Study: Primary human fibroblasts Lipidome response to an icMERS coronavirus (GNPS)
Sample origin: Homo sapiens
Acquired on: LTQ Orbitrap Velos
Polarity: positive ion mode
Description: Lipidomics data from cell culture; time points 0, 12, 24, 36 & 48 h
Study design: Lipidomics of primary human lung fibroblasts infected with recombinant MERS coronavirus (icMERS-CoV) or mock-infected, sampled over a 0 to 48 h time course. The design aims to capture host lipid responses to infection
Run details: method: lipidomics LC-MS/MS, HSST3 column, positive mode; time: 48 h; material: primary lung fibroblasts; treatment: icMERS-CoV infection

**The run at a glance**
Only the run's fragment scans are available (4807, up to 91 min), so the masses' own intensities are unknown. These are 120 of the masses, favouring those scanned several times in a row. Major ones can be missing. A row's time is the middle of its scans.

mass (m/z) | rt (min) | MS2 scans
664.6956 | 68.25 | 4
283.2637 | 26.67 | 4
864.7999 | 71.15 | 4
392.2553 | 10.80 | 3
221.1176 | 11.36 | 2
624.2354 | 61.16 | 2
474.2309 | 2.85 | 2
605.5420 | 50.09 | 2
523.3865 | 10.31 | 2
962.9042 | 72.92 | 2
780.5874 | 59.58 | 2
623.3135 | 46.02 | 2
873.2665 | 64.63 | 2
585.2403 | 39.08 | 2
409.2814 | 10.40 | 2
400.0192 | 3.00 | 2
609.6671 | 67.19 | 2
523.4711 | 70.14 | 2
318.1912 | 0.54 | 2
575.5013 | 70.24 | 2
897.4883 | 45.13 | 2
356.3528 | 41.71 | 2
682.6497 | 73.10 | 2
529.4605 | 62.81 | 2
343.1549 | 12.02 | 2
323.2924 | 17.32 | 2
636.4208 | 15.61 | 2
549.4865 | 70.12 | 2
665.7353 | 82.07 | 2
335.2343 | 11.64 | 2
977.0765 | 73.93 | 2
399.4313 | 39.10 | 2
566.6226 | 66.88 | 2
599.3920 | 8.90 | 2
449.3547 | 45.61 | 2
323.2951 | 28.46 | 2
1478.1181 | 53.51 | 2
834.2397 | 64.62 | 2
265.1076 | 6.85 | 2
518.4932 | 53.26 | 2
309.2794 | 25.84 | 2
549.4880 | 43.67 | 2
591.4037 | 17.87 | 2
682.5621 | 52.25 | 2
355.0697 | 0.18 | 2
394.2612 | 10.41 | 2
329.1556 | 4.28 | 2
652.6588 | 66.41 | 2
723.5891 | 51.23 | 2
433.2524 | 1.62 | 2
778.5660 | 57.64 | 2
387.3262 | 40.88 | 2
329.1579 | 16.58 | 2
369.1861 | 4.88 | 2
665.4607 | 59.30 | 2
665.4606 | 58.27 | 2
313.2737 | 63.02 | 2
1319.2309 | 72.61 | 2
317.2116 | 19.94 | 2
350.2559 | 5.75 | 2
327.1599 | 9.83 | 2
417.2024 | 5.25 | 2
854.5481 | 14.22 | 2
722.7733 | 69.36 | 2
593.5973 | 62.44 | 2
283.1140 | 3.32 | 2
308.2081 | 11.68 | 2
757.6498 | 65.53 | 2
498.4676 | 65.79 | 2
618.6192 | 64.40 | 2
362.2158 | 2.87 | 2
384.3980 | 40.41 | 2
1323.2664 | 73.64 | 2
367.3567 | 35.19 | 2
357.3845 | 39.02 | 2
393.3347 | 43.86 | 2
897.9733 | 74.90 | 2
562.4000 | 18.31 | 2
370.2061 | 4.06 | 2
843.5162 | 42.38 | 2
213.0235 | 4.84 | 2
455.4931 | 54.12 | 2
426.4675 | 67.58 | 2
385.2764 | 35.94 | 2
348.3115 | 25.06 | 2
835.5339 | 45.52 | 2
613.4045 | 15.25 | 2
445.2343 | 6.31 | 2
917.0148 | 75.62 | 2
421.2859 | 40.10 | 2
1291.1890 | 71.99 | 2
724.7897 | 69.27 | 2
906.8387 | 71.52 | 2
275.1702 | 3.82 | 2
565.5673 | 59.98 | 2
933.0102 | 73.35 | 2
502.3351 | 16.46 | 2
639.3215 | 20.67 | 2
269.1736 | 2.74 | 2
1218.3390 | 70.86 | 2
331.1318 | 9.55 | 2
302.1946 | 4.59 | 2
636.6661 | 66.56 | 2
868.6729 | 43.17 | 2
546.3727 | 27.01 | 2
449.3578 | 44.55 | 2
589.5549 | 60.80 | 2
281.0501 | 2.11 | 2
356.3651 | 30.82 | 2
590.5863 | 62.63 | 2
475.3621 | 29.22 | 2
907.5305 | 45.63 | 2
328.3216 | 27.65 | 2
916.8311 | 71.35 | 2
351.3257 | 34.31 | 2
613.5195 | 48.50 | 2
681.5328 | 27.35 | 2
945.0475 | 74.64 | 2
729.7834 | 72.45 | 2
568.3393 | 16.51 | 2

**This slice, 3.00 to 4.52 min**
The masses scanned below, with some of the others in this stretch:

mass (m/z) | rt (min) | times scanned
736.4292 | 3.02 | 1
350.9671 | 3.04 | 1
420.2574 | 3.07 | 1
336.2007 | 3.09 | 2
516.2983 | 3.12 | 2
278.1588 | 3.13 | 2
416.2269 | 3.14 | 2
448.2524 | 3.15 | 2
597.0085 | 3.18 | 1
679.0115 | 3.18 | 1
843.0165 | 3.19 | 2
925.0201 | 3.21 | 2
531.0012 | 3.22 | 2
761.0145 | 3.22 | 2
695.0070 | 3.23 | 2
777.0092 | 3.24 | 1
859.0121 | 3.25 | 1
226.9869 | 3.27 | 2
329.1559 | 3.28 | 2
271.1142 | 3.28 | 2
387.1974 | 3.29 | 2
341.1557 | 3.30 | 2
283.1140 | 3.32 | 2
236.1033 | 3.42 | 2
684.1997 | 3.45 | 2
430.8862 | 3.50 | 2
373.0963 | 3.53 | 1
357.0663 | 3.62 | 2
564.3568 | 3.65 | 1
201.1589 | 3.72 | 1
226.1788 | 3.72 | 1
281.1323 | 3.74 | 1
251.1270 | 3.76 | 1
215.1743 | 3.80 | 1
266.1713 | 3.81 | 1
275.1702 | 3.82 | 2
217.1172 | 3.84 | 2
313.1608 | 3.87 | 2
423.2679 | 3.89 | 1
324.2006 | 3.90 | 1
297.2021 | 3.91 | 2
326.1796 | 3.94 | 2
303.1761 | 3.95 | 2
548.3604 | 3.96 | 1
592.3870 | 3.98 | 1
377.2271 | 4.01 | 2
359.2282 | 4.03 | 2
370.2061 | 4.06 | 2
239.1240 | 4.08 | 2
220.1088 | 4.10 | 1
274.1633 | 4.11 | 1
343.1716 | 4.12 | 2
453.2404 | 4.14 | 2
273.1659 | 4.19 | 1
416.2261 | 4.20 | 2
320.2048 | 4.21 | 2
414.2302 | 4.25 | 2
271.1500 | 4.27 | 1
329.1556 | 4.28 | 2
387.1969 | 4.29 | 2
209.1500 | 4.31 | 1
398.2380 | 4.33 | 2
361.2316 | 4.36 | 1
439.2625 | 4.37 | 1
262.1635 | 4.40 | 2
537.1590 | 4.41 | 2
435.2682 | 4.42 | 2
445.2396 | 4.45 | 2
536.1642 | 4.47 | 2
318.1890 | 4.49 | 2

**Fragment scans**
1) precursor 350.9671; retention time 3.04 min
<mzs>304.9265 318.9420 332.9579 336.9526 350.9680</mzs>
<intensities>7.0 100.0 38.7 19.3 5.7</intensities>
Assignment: Likely inorganic or metal-containing ion.

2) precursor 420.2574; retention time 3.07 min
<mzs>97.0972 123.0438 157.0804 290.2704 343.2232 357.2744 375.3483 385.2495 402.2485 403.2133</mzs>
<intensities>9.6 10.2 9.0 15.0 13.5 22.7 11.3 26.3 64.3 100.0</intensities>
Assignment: Tentative composition C20H38NO8+. This scan alone may not settle the call.

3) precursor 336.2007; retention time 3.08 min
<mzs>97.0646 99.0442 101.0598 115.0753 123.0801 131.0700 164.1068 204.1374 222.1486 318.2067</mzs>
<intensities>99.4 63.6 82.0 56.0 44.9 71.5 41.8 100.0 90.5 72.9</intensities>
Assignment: Tentative composition C15H30NO7+. Another ion of the same compound would help confirm this.
Peak assignments:
- 97.0646 = C6H9O+
- 99.0442 = C5H7O2+
- 101.0598 = C5H9O2+
- 115.0753 = C6H11O2+
- 123.0801 = C8H11O+
- 131.0700 = C6H11O3+
- 164.1068 = C10H14NO+
- 204.1374 = C13H18NO+
- 222.1486 = C13H20NO2+

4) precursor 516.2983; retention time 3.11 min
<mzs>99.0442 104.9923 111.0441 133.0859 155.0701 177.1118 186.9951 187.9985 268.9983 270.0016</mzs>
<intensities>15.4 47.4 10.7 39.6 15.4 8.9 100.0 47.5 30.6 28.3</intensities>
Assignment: Tentative composition C22H46NO12+. This scan alone may not settle the call.
Peak assignments:
- 99.0442 = C5H7O2+
- 111.0441 = C6H7O2+
- 133.0859 = C6H13O3+
- 155.0701 = C8H11O3+
- 177.1118 = C8H17O4+

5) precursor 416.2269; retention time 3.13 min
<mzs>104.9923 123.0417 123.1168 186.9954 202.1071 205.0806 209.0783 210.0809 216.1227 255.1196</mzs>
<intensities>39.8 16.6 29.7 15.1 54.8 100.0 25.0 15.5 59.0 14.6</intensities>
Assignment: Fragments with one fitting formula: 123.1168 C9H15+.

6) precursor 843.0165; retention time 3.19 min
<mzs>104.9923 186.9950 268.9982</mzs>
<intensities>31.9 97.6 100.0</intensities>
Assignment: Probably not a sample metabolite as such: salt cluster ion, C20H30O20Na11+.

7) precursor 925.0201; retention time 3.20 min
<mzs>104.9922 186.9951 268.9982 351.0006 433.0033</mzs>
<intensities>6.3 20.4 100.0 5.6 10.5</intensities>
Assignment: Probably not a sample metabolite as such: salt cluster ion, C22H33O22Na12+.

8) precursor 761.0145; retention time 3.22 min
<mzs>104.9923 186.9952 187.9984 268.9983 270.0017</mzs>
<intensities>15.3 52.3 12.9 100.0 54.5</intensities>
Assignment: Probably not a sample metabolite as such: salt cluster ion, C18H27O18Na10+.

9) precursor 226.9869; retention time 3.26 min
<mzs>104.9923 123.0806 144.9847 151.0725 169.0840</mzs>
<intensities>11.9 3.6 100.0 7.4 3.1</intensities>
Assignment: Probably not a sample metabolite as such: salt cluster ion, C4H7O5Na4+.

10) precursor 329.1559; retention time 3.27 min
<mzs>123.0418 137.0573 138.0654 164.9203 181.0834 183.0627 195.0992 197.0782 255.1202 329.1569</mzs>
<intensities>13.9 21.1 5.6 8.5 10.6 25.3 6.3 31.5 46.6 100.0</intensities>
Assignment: C14H26NaO7+; most likely C14H26O7 as [M+Na]+. No structure assigned. This scan alone may not settle the call.
Peak assignments:
- 123.0418 = C5H8NaO2+
- 137.0573 = C6H10NaO2+ (loss of C8H16O5)
- 181.0834 = C8H14NaO3+ (loss of C6H12O4)
- 183.0627 = C7H12NaO4+ (loss of C7H14O3)
- 195.0992 = C9H16NaO3+ (loss of C5H10O4)
- 197.0782 = C8H14NaO4+ (loss of C6H12O3)
- 255.1202 = C11H20NaO5+ (loss of C3H6O2)
- 329.1569 = C14H26NaO7+ (precursor)

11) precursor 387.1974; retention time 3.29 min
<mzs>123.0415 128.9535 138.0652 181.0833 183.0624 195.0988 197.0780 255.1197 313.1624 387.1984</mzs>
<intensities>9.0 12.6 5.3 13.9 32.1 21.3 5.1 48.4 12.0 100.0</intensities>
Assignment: C17H32NaO8+; most likely C17H32O8 as [M+Na]+. No structure assigned.
Peak assignments:
- 123.0415 = C5H8NaO2+
- 181.0833 = C8H14NaO3+
- 183.0624 = C7H12NaO4+
- 195.0988 = C9H16NaO3+ (loss of C8H16O5)
- 197.0780 = C8H14NaO4+ (loss of C9H18O4)
- 255.1197 = C11H20NaO5+ (loss of C6H12O3)
- 387.1984 = C17H32NaO8+ (precursor)

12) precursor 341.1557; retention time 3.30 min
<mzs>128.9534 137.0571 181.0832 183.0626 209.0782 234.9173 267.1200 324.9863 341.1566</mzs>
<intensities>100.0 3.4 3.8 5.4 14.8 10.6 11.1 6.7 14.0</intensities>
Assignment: Tentative composition C15H26NaO7+. This spectrum alone may not be enough to confirm it. Some main peaks are unassigned, so the spectrum may be mixed.

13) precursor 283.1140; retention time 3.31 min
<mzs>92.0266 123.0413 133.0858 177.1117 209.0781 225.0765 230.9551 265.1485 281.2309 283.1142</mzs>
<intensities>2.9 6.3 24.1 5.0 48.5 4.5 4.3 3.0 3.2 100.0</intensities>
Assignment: C12H20NaO6+; most likely C12H20O6 as [M+Na]+. No structure assigned. This scan alone may not settle the call.
Peak assignments:
- 123.0413 = C5H8NaO2+ (loss of C7H12O4)
- 133.0858 = C6H13O3+ (loss of C6H7NaO3)
- 177.1117 = C8H17O4+ (loss of C4H3NaO2)
- 209.0781 = C9H14NaO4+ (loss of C3H6O2)
- 283.1142 = C12H20NaO6+ (precursor)

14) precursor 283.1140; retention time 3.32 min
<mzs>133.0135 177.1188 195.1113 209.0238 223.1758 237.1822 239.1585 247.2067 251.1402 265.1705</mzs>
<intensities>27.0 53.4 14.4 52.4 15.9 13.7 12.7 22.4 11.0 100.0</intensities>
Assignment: Composition C12H20NaO6+; not identified further. This scan alone may not settle the call. Some main peaks are unassigned, so the spectrum may be mixed.

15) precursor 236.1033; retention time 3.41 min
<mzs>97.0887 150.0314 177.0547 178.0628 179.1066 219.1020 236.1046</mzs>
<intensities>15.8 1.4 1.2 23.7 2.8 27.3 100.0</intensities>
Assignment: Best formula C11H13N3O3 as [M+H]+; not identified further.
Peak assignments:
- 177.0547 = C10H9O3+ (loss of CH5N3)
- 236.1046 = C11H14N3O3+ (precursor)

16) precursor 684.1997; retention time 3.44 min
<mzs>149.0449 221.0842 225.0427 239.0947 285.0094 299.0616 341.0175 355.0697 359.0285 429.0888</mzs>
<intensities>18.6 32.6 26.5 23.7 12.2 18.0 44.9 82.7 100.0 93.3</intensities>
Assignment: Likely siloxane background ion.

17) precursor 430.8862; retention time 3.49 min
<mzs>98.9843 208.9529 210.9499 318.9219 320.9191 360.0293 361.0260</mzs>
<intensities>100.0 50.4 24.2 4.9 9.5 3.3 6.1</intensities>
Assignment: Likely inorganic or metal-containing ion.

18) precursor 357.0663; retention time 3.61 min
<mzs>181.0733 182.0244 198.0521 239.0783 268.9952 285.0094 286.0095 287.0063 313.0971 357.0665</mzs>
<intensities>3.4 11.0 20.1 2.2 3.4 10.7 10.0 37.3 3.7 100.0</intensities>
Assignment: Tentative formulas, best first: C14H18N2O5PS+, score 0.16.

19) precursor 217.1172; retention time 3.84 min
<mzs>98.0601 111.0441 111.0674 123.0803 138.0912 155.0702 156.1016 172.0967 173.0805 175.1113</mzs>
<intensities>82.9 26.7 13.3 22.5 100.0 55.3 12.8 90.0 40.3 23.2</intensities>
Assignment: Composition C9H17N2O4+; not identified further.
Peak assignments:
- 98.0601 = C5H8NO+ (loss of C4H9NO3)
- 111.0441 = C6H7O2+ (loss of C3H10N2O2)
- 123.0803 = C8H11O+ (loss of CH6N2O3)
- 138.0912 = C8H12NO+ (loss of CH5NO3)
- 155.0702 = C8H11O3+ (loss of CH6N2O)
- 156.1016 = C8H14NO2+ (loss of CH3NO2)
- 172.0967 = C8H14NO3+ (loss of CH3NO)
- 173.0805 = C8H13O4+ (loss of CH4N2)

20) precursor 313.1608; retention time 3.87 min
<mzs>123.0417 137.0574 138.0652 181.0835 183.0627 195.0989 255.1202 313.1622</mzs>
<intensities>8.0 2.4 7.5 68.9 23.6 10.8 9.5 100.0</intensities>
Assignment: C14H26NaO6+; most likely C14H26O6 as [M+Na]+. No structure assigned.
Peak assignments:
- 123.0417 = C5H8NaO2+ (loss of C9H18O4)
- 181.0835 = C8H14NaO3+ (loss of C6H12O3)
- 183.0627 = C7H12NaO4+ (loss of C7H14O2)
- 195.0989 = C9H16NaO3+ (loss of C5H10O3)
- 255.1202 = C11H20NaO5+ (loss of C3H6O)
- 313.1622 = C14H26NaO6+ (precursor)

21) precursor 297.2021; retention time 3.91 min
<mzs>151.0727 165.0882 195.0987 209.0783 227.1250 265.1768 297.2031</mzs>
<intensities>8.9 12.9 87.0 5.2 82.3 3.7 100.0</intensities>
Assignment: Tentative formulas, best first: C12H29N2O6+, score 0.16.

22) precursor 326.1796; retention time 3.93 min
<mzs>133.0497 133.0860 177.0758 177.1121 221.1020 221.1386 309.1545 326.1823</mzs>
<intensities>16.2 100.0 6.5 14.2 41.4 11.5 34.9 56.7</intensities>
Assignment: Tentatively 1,3,6,9,12,15,18-heptaoxacycloicosan-2-one, O=C1OCCOCCOCCOCCOCCOCCO1 (C13H24O8, [M+NH4]+).
Ranked candidates for C13H24O8 [M+NH4]+:
- 1,3,6,9,12,15,18-heptaoxacycloicosan-2-one, O=C1OCCOCCOCCOCCOCCOCCO1 (0.70)
- 1,4,7,10,13,16-hexaoxacyclooctadecane-2-carboxylic acid, O=C(O)C1COCCOCCOCCOCCOCCO1 (0.05)
- not listed (0.25)
Peak assignments:
- 133.0497 = C5H9O4+ (loss of C8H19NO4)
- 133.0860 = C6H13O3+ (loss of C7H15NO5)
- 177.0758 = C7H13O5+ (loss of C6H15NO3)
- 177.1121 = C8H17O4+ (loss of C5H11NO4)
- 221.1020 = C9H17O6+ (loss of C4H11NO2)
- 221.1386 = C10H21O5+ (loss of C3H7NO3)
- 309.1545 = C13H25O8+ (loss of NH3)
- 326.1823 = C13H28NO8+ (precursor)

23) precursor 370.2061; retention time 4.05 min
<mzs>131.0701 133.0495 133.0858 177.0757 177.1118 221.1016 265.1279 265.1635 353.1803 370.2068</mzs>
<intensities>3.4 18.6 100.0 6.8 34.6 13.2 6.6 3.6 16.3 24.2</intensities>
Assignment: Tentative formulas, best first: C15H32NO9+, score 0.73. The first would be C15H28O9 as [M+NH4]+. Under C15H32NO9+: fragments: 353.1803 C15H29O9+, 265.1279 C11H21O7+, 221.1016 C9H17O6+, 177.1118 C8H17O4+, 177.0757 C7H13O5+, 133.0858 C6H13O3+, 133.0495 C5H9O4+. Mass differences fit NH3 to 353.1803.

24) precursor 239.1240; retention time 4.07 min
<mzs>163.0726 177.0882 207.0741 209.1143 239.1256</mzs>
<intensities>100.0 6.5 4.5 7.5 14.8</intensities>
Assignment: Tentative formulas, best first: C8H19N2O6+, score 0.50.

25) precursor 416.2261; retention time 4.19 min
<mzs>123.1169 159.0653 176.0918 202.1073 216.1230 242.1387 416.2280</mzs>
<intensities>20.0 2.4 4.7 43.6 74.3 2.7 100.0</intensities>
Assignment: Tentative composition C20H34NO8+.
Peak assignments:
- 123.1169 = C9H15+
- 176.0918 = C7H14NO4+
- 202.1073 = C9H16NO4+
- 216.1230 = C10H18NO4+
- 416.2280 = C20H34NO8+ (precursor)

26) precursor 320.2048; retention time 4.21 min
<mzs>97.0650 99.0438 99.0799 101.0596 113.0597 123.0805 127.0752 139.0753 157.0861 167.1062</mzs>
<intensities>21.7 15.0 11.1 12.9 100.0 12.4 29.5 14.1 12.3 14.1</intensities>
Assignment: C15H30NO6+; most likely C15H26O6 as [M+NH4]+. No structure assigned.
Ranked candidates for C15H26O6 [M+NH4]+:
- CC1(C)OCC(C2OC(C)(C)OC2C2COC(C)(C)O2)O1 (0.21)
- not listed (0.79)
Peak assignments:
- 97.0650 = C6H9O+
- 99.0438 = C5H7O2+
- 99.0799 = C6H11O+
- 101.0596 = C5H9O2+
- 113.0597 = C6H9O2+
- 123.0805 = C8H11O+
- 127.0752 = C7H11O2+ (loss of C8H19NO4)
- 139.0753 = C8H11O2+
- 157.0861 = C8H13O3+ (loss of C7H17NO3)
- 167.1062 = C10H15O2+

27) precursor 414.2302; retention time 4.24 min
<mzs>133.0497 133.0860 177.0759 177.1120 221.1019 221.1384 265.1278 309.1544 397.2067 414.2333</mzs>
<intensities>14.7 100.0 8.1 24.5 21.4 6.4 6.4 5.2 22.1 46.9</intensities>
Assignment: Tentative formulas, best first: C17H36NO10+, score 0.16.

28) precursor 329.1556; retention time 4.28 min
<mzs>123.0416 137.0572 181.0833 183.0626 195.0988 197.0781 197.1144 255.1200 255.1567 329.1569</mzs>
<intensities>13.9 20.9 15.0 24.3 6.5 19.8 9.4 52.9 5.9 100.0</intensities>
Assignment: Tentative formulas, best first: C14H26NaO7+, score 0.08. Mass differences fit C2H2O3 to 255.1567, C5H8O4 to 197.1144.

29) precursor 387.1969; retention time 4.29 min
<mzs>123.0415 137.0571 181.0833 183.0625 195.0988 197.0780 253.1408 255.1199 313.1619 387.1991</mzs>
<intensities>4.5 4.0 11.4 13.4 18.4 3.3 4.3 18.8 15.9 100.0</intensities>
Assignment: C17H32NaO8+; most likely C17H32O8 as [M+Na]+. No structure assigned.
Peak assignments:
- 123.0415 = C5H8NaO2+
- 137.0571 = C6H10NaO2+
- 181.0833 = C8H14NaO3+
- 183.0625 = C7H12NaO4+
- 195.0988 = C9H16NaO3+ (loss of C8H16O5)
- 197.0780 = C8H14NaO4+ (loss of C9H18O4)
- 253.1408 = C12H22NaO4+ (loss of C5H10O4)
- 255.1199 = C11H20NaO5+ (loss of C6H12O3)
- 313.1619 = C14H26NaO6+ (loss of C3H6O2)
- 387.1991 = C17H32NaO8+ (precursor)

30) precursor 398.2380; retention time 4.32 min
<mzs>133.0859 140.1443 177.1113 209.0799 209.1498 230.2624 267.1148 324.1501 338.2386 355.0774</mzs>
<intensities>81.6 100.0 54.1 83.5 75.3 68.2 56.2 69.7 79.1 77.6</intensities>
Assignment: Tentative composition C17H36NO9+. Another ion of the same compound would help confirm this.

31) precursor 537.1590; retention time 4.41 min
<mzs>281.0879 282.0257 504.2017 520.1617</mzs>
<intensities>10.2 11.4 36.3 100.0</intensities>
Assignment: Likely siloxane background ion. This scan alone may not settle the call.

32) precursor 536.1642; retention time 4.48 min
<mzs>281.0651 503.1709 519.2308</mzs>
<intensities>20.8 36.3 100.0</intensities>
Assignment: Likely siloxane background ion. This scan alone may not settle the call.

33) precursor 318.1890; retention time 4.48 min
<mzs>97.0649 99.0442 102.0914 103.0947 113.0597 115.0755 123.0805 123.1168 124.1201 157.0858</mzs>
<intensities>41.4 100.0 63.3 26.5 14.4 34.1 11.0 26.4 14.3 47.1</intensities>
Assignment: Tentative composition C15H28NO6+.
Peak assignments:
- 97.0649 = C6H9O+
- 99.0442 = C5H7O2+
- 113.0597 = C6H9O2+
- 115.0755 = C6H11O2+
- 123.0805 = C8H11O+ (loss of C7H17NO5)
- 123.1168 = C9H15+ (loss of C6H13NO6)
- 157.0858 = C8H13O3+ (loss of C7H15NO3)

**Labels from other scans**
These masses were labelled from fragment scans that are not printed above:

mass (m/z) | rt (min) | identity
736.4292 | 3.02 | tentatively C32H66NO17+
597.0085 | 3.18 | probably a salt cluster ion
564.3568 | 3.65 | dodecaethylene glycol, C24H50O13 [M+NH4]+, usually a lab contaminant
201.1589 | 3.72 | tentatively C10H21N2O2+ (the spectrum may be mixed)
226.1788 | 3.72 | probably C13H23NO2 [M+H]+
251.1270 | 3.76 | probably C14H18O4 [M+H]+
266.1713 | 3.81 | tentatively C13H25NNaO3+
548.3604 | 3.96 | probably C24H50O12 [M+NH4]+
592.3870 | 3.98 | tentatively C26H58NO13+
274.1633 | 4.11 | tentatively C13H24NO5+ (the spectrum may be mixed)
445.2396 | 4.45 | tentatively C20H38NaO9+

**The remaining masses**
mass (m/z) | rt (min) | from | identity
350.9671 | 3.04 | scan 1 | probably an inorganic or metal-containing ion
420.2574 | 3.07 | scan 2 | tentatively C20H38NO8+
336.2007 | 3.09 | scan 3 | tentatively C15H30NO7+
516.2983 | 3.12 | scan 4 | tentatively C22H46NO12+
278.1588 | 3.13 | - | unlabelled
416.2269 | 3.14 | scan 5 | unlabelled
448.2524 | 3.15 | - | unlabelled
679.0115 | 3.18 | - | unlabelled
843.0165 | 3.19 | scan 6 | probably a salt cluster ion
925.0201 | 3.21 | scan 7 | probably a salt cluster ion
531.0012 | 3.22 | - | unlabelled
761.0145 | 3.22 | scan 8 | probably a salt cluster ion
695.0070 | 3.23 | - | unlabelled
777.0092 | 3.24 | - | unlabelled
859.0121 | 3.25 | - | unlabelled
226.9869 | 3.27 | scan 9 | probably a salt cluster ion
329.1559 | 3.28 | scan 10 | probably C14H26O7 [M+Na]+
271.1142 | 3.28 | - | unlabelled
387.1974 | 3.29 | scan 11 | probably C17H32O8 [M+Na]+
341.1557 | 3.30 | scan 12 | tentatively C15H26NaO7+ (the spectrum may be mixed)
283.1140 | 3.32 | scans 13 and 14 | probably C12H20O6 [M+Na]+
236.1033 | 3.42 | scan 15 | probably C11H13N3O3 [M+H]+
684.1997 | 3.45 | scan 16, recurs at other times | probably a siloxane background ion (perhaps background, or a peak's tail)
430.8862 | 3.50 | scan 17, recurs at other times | probably an inorganic or metal-containing ion (perhaps background, or a peak's tail)
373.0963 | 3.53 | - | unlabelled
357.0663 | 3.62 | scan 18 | unlabelled
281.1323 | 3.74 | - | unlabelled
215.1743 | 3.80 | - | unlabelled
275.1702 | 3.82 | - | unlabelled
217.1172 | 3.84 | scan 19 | C9H17N2O4+
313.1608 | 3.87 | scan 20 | probably C14H26O6 [M+Na]+
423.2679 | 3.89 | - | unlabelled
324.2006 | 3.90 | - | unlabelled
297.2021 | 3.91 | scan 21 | unlabelled
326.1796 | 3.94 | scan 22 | tentatively 1,3,6,9,12,15,18-heptaoxacycloicosan-2-one, C13H24O8 [M+NH4]+, usually a lab contaminant
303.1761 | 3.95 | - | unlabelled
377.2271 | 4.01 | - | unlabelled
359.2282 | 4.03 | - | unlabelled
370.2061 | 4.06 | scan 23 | unlabelled
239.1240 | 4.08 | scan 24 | unlabelled
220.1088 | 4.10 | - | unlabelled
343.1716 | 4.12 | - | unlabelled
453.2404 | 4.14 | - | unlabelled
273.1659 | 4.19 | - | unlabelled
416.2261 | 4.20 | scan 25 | tentatively C20H34NO8+
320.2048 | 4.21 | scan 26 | probably C15H26O6 [M+NH4]+
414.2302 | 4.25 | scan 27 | unlabelled
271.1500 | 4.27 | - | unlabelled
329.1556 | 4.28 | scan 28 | unlabelled
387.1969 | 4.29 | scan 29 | probably C17H32O8 [M+Na]+
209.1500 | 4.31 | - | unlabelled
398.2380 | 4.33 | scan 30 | tentatively C17H36NO9+
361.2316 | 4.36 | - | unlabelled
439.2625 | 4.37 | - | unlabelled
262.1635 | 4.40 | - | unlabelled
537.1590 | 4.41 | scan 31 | probably a siloxane background ion
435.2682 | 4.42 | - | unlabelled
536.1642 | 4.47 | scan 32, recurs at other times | probably a siloxane background ion (perhaps background, or a peak's tail)
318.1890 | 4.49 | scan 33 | tentatively C15H28NO6+